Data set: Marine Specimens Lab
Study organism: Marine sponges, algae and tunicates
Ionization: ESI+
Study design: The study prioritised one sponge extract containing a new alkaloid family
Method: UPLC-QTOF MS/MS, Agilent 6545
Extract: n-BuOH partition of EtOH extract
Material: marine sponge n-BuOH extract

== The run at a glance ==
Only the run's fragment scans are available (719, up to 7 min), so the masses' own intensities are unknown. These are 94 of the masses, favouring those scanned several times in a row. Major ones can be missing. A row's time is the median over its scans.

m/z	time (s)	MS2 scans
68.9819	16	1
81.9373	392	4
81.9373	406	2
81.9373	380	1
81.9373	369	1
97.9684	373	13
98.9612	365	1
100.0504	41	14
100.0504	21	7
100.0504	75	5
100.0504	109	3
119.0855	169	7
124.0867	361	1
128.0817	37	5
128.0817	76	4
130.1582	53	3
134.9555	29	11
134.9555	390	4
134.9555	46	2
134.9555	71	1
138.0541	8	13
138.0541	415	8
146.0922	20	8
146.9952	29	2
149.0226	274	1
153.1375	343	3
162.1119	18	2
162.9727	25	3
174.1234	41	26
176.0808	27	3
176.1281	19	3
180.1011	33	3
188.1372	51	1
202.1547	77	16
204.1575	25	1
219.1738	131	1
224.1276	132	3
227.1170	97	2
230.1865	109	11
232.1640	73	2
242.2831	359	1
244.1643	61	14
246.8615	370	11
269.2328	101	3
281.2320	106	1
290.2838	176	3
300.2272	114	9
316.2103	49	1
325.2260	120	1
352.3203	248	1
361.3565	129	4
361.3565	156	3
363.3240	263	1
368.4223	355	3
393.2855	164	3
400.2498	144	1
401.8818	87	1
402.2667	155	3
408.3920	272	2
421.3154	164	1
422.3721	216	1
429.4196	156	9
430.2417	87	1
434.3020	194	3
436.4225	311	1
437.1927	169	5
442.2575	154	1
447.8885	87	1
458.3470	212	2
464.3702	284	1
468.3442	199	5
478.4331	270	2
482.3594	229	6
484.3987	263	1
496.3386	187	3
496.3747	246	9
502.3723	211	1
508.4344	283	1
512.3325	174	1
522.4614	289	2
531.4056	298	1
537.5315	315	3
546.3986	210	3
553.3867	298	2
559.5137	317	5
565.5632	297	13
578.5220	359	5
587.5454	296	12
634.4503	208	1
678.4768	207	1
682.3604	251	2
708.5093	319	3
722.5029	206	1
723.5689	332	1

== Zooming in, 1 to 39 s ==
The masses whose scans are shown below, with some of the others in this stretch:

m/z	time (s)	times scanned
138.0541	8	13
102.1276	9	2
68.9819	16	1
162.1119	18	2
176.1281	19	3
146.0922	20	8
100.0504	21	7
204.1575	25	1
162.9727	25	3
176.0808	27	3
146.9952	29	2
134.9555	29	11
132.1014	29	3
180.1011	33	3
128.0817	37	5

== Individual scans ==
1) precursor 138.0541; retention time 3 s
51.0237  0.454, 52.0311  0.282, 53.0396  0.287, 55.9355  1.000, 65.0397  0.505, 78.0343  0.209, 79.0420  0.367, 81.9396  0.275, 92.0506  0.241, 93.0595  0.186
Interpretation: Composition C7H8NO2+; not identified further. (p = 1.00).
Peak formulas, by exact mass: m/z 51.0237 C4H3+ (C3H5NO2 lost) | m/z 53.0396 C4H5+ (C3H3NO2 lost) | m/z 65.0397 C5H5+ (C2H3NO2 lost) | m/z 78.0343 C5H4N+ (C2H4O2 lost) | m/z 92.0506 C6H6N+ (CH2O2 lost)

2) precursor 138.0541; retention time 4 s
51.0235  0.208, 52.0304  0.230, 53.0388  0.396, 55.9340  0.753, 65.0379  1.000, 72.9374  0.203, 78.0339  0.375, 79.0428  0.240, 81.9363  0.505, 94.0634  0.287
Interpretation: Composition C7H8NO2+; not identified further. (p = 1.00).
Peak formulas, by exact mass: m/z 51.0235 C4H3+ (C3H5NO2 lost) | m/z 53.0388 C4H5+ (C3H3NO2 lost) | m/z 65.0379 C5H5+ (C2H3NO2 lost) | m/z 78.0339 C5H4N+ (C2H4O2 lost)

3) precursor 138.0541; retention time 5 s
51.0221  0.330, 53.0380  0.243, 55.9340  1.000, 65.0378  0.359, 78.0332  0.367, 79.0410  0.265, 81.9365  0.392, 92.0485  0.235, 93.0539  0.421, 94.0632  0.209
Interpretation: Composition C7H8NO2+; not identified further. Much of the strong signal is not assigned to this ion.

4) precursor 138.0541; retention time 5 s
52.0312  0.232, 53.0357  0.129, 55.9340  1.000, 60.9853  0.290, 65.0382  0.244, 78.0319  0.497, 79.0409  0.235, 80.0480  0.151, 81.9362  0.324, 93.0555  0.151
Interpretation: Composition C7H8NO2+; not identified further. A better scan would help confirm this. Much of the strong signal is not assigned to this ion.

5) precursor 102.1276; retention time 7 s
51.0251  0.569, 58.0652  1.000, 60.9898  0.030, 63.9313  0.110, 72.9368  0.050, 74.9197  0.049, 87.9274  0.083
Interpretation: [M+H]+ of C6H15N; best candidate, uncertain: Triethylamine, CCN(CC)CC. A better scan would help confirm this. (p = 0.62).
Peak formulas, by exact mass: m/z 58.0652 C3H8N+ (C3H8 lost)
Ranked candidates: Triethylamine, CCN(CC)CC as [M+H]+ (0.62) | trimethyl(propyl)azanium, CCC[N+](C)(C)C as [M]+ (0.04) | something else (0.34)

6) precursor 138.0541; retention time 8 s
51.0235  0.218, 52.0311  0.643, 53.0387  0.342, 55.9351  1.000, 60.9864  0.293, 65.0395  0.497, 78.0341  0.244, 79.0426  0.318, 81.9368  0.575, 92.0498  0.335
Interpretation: Composition C7H8NO2+; not identified further. (p = 1.00).
Peak formulas, by exact mass: m/z 51.0235 C4H3+ (C3H5NO2 lost) | m/z 53.0387 C4H5+ (C3H3NO2 lost) | m/z 65.0395 C5H5+ (C2H3NO2 lost) | m/z 78.0341 C5H4N+ (C2H4O2 lost) | m/z 92.0498 C6H6N+ (CH2O2 lost)

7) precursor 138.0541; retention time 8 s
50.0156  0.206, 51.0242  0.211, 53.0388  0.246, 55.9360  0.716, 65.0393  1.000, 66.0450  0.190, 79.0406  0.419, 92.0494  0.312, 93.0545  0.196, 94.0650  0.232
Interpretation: Composition C7H8NO2+; not identified further. (p = 1.00).
Peak formulas, by exact mass: m/z 51.0242 C4H3+ (C3H5NO2 lost) | m/z 53.0388 C4H5+ (C3H3NO2 lost) | m/z 65.0393 C5H5+ (C2H3NO2 lost) | m/z 92.0494 C6H6N+ (CH2O2 lost) | m/z 94.0650 C6H8N+ (CO2 lost)

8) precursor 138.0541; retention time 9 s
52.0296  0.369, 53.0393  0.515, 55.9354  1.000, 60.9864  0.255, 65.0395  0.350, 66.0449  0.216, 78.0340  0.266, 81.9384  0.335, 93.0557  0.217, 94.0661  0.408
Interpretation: Composition C7H8NO2+; not identified further. (p = 1.00). Class: Pyridines and derivatives.
Peak formulas, by exact mass: m/z 53.0393 C4H5+ (C3H3NO2 lost) | m/z 65.0395 C5H5+ (C2H3NO2 lost) | m/z 78.0340 C5H4N+ (C2H4O2 lost) | m/z 94.0661 C6H8N+ (CO2 lost)

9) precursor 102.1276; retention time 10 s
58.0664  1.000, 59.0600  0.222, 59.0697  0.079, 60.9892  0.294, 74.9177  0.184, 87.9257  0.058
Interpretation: C6H16N+; most likely C6H15N as [M+H]+. No structure assigned. (p = 0.94).
Peak formulas, by exact mass: m/z 58.0664 C3H8N+ (C3H8 lost)
Ranked candidates: Triethylamine, CCN(CC)CC as [M+H]+ (0.38) | trimethyl(propyl)azanium, CCC[N+](C)(C)C as [M]+ (0.04) | something else (0.58)

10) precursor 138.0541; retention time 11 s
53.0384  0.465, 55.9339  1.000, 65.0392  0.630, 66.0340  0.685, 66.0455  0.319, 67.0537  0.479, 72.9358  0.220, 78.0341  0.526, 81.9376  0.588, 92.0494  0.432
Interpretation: Composition C7H8NO2+; not identified further. (p = 1.00).
Peak formulas, by exact mass: m/z 53.0384 C4H5+ (C3H3NO2 lost) | m/z 65.0392 C5H5+ (C2H3NO2 lost) | m/z 66.0340 C4H4N+ (C3H4O2 lost) | m/z 67.0537 C5H7+ (C2HNO2 lost) | m/z 78.0341 C5H4N+ (C2H4O2 lost) | m/z 92.0494 C6H6N+ (CH2O2 lost)

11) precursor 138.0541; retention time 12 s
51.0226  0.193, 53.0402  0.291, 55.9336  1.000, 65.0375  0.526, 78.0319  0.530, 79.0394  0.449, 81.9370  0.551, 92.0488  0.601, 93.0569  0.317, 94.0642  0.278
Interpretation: Composition C7H8NO2+; not identified further. Much of the strong signal is not assigned to this ion.

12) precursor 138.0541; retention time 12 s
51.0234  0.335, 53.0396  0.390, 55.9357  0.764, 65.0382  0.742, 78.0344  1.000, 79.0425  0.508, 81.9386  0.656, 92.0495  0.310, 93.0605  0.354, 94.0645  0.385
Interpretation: Composition C7H8NO2+; not identified further. (p = 1.00). Class: Pyridines and derivatives.
Peak formulas, by exact mass: m/z 51.0234 C4H3+ (C3H5NO2 lost) | m/z 53.0396 C4H5+ (C3H3NO2 lost) | m/z 65.0382 C5H5+ (C2H3NO2 lost) | m/z 78.0344 C5H4N+ (C2H4O2 lost) | m/z 92.0495 C6H6N+ (CH2O2 lost) | m/z 94.0645 C6H8N+ (CO2 lost)

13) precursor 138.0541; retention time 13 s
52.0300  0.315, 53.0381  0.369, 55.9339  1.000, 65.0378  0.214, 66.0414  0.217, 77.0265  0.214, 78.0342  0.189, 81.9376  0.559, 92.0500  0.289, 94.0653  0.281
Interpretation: Composition C7H8NO2+; not identified further. Much of the strong signal is not assigned to this ion.

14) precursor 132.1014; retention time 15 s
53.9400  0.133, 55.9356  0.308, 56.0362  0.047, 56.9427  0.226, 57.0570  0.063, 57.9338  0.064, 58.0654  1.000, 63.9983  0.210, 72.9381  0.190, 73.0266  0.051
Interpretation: C6H14NO2+; most likely C6H13NO2 as [M+H]+. No structure assigned. Much of the strong signal is not assigned to this ion.

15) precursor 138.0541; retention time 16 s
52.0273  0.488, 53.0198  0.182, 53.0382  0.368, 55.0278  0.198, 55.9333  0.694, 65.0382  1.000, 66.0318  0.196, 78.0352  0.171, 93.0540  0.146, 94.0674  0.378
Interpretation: Composition C7H8NO2+; not identified further.

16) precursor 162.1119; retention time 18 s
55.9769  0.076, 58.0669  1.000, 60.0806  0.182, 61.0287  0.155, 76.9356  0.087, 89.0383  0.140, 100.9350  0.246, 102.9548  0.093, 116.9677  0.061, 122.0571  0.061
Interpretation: Composition C7H16NO3+; not identified further. Much of the strong signal is not assigned to this ion.

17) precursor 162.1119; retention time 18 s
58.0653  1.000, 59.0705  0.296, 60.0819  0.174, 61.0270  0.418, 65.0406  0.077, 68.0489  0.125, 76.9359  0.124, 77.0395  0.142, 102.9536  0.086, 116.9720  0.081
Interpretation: Composition C7H16NO3+; not identified further. (p = 0.93).
Peak formulas, by exact mass: m/z 58.0653 C3H8N+ | m/z 60.0819 C3H10N+ | m/z 61.0270 C2H5O2+ | m/z 68.0489 C4H6N+ | m/z 77.0395 C6H5+

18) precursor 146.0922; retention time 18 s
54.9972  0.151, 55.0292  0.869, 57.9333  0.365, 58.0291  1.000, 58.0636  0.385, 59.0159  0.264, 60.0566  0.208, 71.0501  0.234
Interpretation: C5H12N3O2+; most likely C5H11N3O2 as [M+H]+. No structure assigned. (p = 0.87).
Peak formulas, by exact mass: m/z 55.0292 C2H3N2+ (C3H9NO2 lost) | m/z 58.0291 C2H4NO+ (C3H8N2O lost) | m/z 58.0636 C3H8N+ (C2H4N2O2 lost) | m/z 71.0501 C4H7O+ (CH5N3O lost)
Ranked candidates for C5H11N3O2 [M+H]+: 2-(dihydroxymethyl)azetidine-1-carboximidamide, N=C(N)N1CCC1C(O)O (0.08) | CN(C)CC(=O)NNC=O (in silico) (0.04) | something else (0.88)

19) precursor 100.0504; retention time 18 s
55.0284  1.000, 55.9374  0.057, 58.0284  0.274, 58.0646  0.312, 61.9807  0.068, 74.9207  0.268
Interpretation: C3H6N3O+; most likely C3H5N3O as [M+H]+. No structure assigned. (p = 0.97).
Peak formulas, by exact mass: m/z 55.0284 C2H3N2+ (CH3NO lost) | m/z 58.0284 C2H4NO+ (CH2N2 lost)
Ranked candidates for C3H5N3O [M+H]+: 5-amino-1H-imidazol-4-ol, Nc1[nH]cnc1O (0.05) | 2-amino-1,4-dihydroimidazol-5-one, NC1=NC(=O)CN1 (0.05) | something else (0.90)

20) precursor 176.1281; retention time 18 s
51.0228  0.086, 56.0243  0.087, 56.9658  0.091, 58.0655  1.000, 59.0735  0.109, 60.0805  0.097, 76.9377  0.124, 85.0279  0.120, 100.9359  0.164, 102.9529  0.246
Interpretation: C8H18NO3+; most likely C8H17NO3 as [M+H]+. No structure assigned. (p = 0.88).
Peak formulas, by exact mass: m/z 51.0228 C4H3+ | m/z 58.0655 C3H8N+ | m/z 60.0805 C3H10N+ | m/z 85.0279 C4H5O2+

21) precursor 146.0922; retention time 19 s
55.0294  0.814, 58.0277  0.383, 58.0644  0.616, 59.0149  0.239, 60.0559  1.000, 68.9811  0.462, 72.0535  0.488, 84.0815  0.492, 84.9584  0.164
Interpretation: C5H12N3O2+; most likely C5H11N3O2 as [M+H]+. No structure assigned. (p = 0.88).
Peak formulas, by exact mass: m/z 55.0294 C2H3N2+ (C3H9NO2 lost) | m/z 58.0277 C2H4NO+ (C3H8N2O lost) | m/z 58.0644 C3H8N+ (C2H4N2O2 lost)

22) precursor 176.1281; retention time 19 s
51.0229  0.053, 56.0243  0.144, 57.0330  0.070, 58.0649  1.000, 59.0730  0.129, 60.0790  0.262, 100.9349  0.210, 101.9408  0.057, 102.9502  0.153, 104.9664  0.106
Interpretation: C8H18NO3+; most likely C8H17NO3 as [M+H]+. No structure assigned. (p = 0.89).
Peak formulas, by exact mass: m/z 51.0229 C4H3+ | m/z 57.0330 C3H5O+ | m/z 58.0649 C3H8N+

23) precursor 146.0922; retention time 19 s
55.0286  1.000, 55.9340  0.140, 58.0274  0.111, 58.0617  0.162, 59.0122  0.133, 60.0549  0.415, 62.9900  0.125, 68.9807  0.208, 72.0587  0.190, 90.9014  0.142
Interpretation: C5H12N3O2+; most likely C5H11N3O2 as [M+H]+. No structure assigned. A better scan would help confirm this. (p = 0.82).
Peak formulas, by exact mass: m/z 55.0286 C2H3N2+ (C3H9NO2 lost) | m/z 58.0274 C2H4NO+ (C3H8N2O lost) | m/z 59.0122 C2H3O2+ (C3H9N3 lost)

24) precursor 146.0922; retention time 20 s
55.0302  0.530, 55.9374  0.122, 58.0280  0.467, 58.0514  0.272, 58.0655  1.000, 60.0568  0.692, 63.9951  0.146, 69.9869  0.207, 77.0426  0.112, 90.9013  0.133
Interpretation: C5H12N3O2+; most likely C5H11N3O2 as [M+H]+. No structure assigned. (p = 0.73).
Peak formulas, by exact mass: m/z 55.0302 C2H3N2+ (C3H9NO2 lost) | m/z 58.0280 C2H4NO+ (C3H8N2O lost) | m/z 58.0655 C3H8N+ (C2H4N2O2 lost)

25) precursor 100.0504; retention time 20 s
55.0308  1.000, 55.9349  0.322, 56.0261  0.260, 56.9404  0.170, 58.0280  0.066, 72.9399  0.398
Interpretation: Composition C3H6N3O+; not identified further. A better scan would help confirm this. Much of the strong signal is not assigned to this ion.

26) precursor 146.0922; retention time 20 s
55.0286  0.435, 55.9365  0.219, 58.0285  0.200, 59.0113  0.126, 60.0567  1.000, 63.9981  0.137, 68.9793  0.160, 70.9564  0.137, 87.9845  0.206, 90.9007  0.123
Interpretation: C5H12N3O2+; most likely C5H11N3O2 as [M+H]+. No structure assigned. A better scan would help confirm this. (p = 0.77).
Peak formulas, by exact mass: m/z 55.0286 C2H3N2+ (C3H9NO2 lost) | m/z 58.0285 C2H4NO+ (C3H8N2O lost)

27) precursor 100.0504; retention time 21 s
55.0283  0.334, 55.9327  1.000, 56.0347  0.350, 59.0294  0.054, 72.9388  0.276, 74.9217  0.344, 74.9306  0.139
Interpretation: Best ion formula, uncertain: C3H6N3O+. Much of the strong signal is not assigned to this ion.

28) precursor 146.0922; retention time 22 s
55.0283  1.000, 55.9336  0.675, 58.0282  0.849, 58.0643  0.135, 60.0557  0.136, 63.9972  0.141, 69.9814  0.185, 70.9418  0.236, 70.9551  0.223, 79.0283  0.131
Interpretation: C5H12N3O2+; most likely C5H11N3O2 as [M+H]+. No structure assigned. (p = 0.82).
Peak formulas, by exact mass: m/z 55.0283 C2H3N2+ (C3H9NO2 lost) | m/z 58.0282 C2H4NO+ (C3H8N2O lost) | m/z 58.0643 C3H8N+ (C2H4N2O2 lost) | m/z 79.0283 C4H3N2+

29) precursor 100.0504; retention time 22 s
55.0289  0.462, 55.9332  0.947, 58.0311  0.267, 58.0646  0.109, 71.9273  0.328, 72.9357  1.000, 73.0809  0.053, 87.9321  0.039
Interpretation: Best ion formula, uncertain: C3H6N3O+. Much of the strong signal is not assigned to this ion.

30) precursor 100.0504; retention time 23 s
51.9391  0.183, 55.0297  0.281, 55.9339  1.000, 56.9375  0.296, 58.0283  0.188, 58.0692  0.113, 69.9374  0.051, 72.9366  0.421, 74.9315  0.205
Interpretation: Best ion formula, uncertain: C3H6N3O+. Much of the strong signal is not assigned to this ion.

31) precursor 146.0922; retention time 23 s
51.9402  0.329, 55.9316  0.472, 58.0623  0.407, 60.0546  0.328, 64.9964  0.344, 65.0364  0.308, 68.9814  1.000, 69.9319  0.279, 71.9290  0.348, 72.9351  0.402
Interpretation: Composition C5H12N3O2+; not identified further. A better scan would help confirm this. Much of the strong signal is not assigned to this ion.

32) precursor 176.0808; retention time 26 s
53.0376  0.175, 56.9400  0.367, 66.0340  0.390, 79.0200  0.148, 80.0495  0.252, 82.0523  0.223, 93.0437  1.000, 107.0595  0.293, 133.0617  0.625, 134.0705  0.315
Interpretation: Best ion formula, uncertain: C9H10N3O+. (p = 0.79).
Peak formulas, by exact mass: m/z 53.0376 C4H5+ | m/z 66.0340 C4H4N+ | m/z 80.0495 C5H6N+ (C4H4N2O lost) | m/z 93.0437 C5H5N2+ (C4H5NO lost) | m/z 107.0595 C6H7N2+ (C3H3NO lost) | m/z 134.0705 C7H8N3+ (C2H2O lost)

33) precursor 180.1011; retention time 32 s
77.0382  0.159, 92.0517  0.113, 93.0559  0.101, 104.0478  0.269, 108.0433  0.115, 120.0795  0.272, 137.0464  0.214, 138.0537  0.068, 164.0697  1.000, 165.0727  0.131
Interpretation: C10H14NO2+; most likely C10H13NO2 as [M+H]+. No structure assigned. (p = 0.94).
Peak formulas, by exact mass: m/z 77.0382 C6H5+ | m/z 108.0433 C6H6NO+ (C4H8O lost) | m/z 120.0795 C8H10N+ (C2H4O2 lost) | m/z 138.0537 C7H8NO2+ (C3H6 lost) | m/z 164.0697 C9H10NO2+ (CH4 lost)

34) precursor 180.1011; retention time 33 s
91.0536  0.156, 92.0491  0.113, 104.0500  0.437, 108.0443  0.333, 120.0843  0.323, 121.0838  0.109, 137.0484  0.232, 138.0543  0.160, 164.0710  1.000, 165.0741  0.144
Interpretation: C10H14NO2+; most likely C10H13NO2 as [M+H]+. No structure assigned. (p = 0.94).
Peak formulas, by exact mass: m/z 91.0536 C7H7+ (C3H7NO2 lost) | m/z 92.0491 C6H6N+ (C4H8O2 lost) | m/z 104.0500 C7H6N+ (C3H8O2 lost) | m/z 108.0443 C6H6NO+ (C4H8O lost) | m/z 138.0543 C7H8NO2+ (C3H6 lost) | m/z 164.0710 C9H10NO2+ (CH4 lost)

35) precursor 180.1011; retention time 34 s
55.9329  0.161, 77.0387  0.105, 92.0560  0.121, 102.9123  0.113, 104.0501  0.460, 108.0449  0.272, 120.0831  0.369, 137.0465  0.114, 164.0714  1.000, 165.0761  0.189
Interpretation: C10H14NO2+; most likely C10H13NO2 as [M+H]+. No structure assigned. (p = 0.93).
Peak formulas, by exact mass: m/z 77.0387 C6H5+ | m/z 104.0501 C7H6N+ (C3H8O2 lost) | m/z 108.0449 C6H6NO+ (C4H8O lost) | m/z 164.0714 C9H10NO2+ (CH4 lost)

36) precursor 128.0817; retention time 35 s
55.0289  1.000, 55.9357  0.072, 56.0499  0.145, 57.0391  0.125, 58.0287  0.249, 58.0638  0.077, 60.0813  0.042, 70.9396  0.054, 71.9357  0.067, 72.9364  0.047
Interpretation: C5H10N3O+; most likely C5H9N3O as [M+H]+. No structure assigned. (p = 0.91).
Peak formulas, by exact mass: m/z 55.0289 C2H3N2+ (C3H7NO lost) | m/z 56.0499 C3H6N+ (C2H4N2O lost) | m/z 58.0287 C2H4NO+ (C3H6N2 lost) | m/z 58.0638 C3H8N+ (C2H2N2O lost) | m/z 60.0813 C3H10N+ (C2N2O lost)

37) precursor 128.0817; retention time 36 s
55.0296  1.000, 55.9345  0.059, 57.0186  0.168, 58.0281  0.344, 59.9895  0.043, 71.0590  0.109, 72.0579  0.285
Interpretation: C5H10N3O+; most likely C5H9N3O as [M+H]+. No structure assigned. (p = 0.92).
Peak formulas, by exact mass: m/z 55.0296 C2H3N2+ (C3H7NO lost) | m/z 58.0281 C2H4NO+ (C3H6N2 lost) | m/z 71.0590 C3H7N2+ (C2H3NO lost)

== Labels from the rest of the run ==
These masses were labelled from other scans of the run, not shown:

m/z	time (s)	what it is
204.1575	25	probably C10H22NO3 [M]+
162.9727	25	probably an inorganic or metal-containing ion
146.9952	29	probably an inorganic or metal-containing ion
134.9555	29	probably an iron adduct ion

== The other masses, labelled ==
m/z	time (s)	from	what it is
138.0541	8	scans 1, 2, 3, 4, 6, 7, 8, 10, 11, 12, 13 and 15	C7H8NO2+
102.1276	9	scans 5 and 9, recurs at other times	tentatively Triethylamine, C6H15N [M+H]+, usually a lab contaminant (perhaps background, or a peak's tail)
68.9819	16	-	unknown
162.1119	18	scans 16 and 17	probably C7H16NO3+ (the spectrum may be mixed)
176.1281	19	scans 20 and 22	probably C8H17NO3 [M+H]+
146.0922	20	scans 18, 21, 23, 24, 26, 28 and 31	probably C5H11N3O2 [M+H]+
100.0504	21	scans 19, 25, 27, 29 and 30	probably C3H5N3O [M+H]+
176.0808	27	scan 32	tentatively C9H10N3O+
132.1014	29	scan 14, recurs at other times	probably C6H13NO2 [M+H]+ (the spectrum may be mixed) (perhaps background, or a peak's tail)
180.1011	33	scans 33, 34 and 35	probably C10H13NO2 [M+H]+
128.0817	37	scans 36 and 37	probably C5H9N3O [M+H]+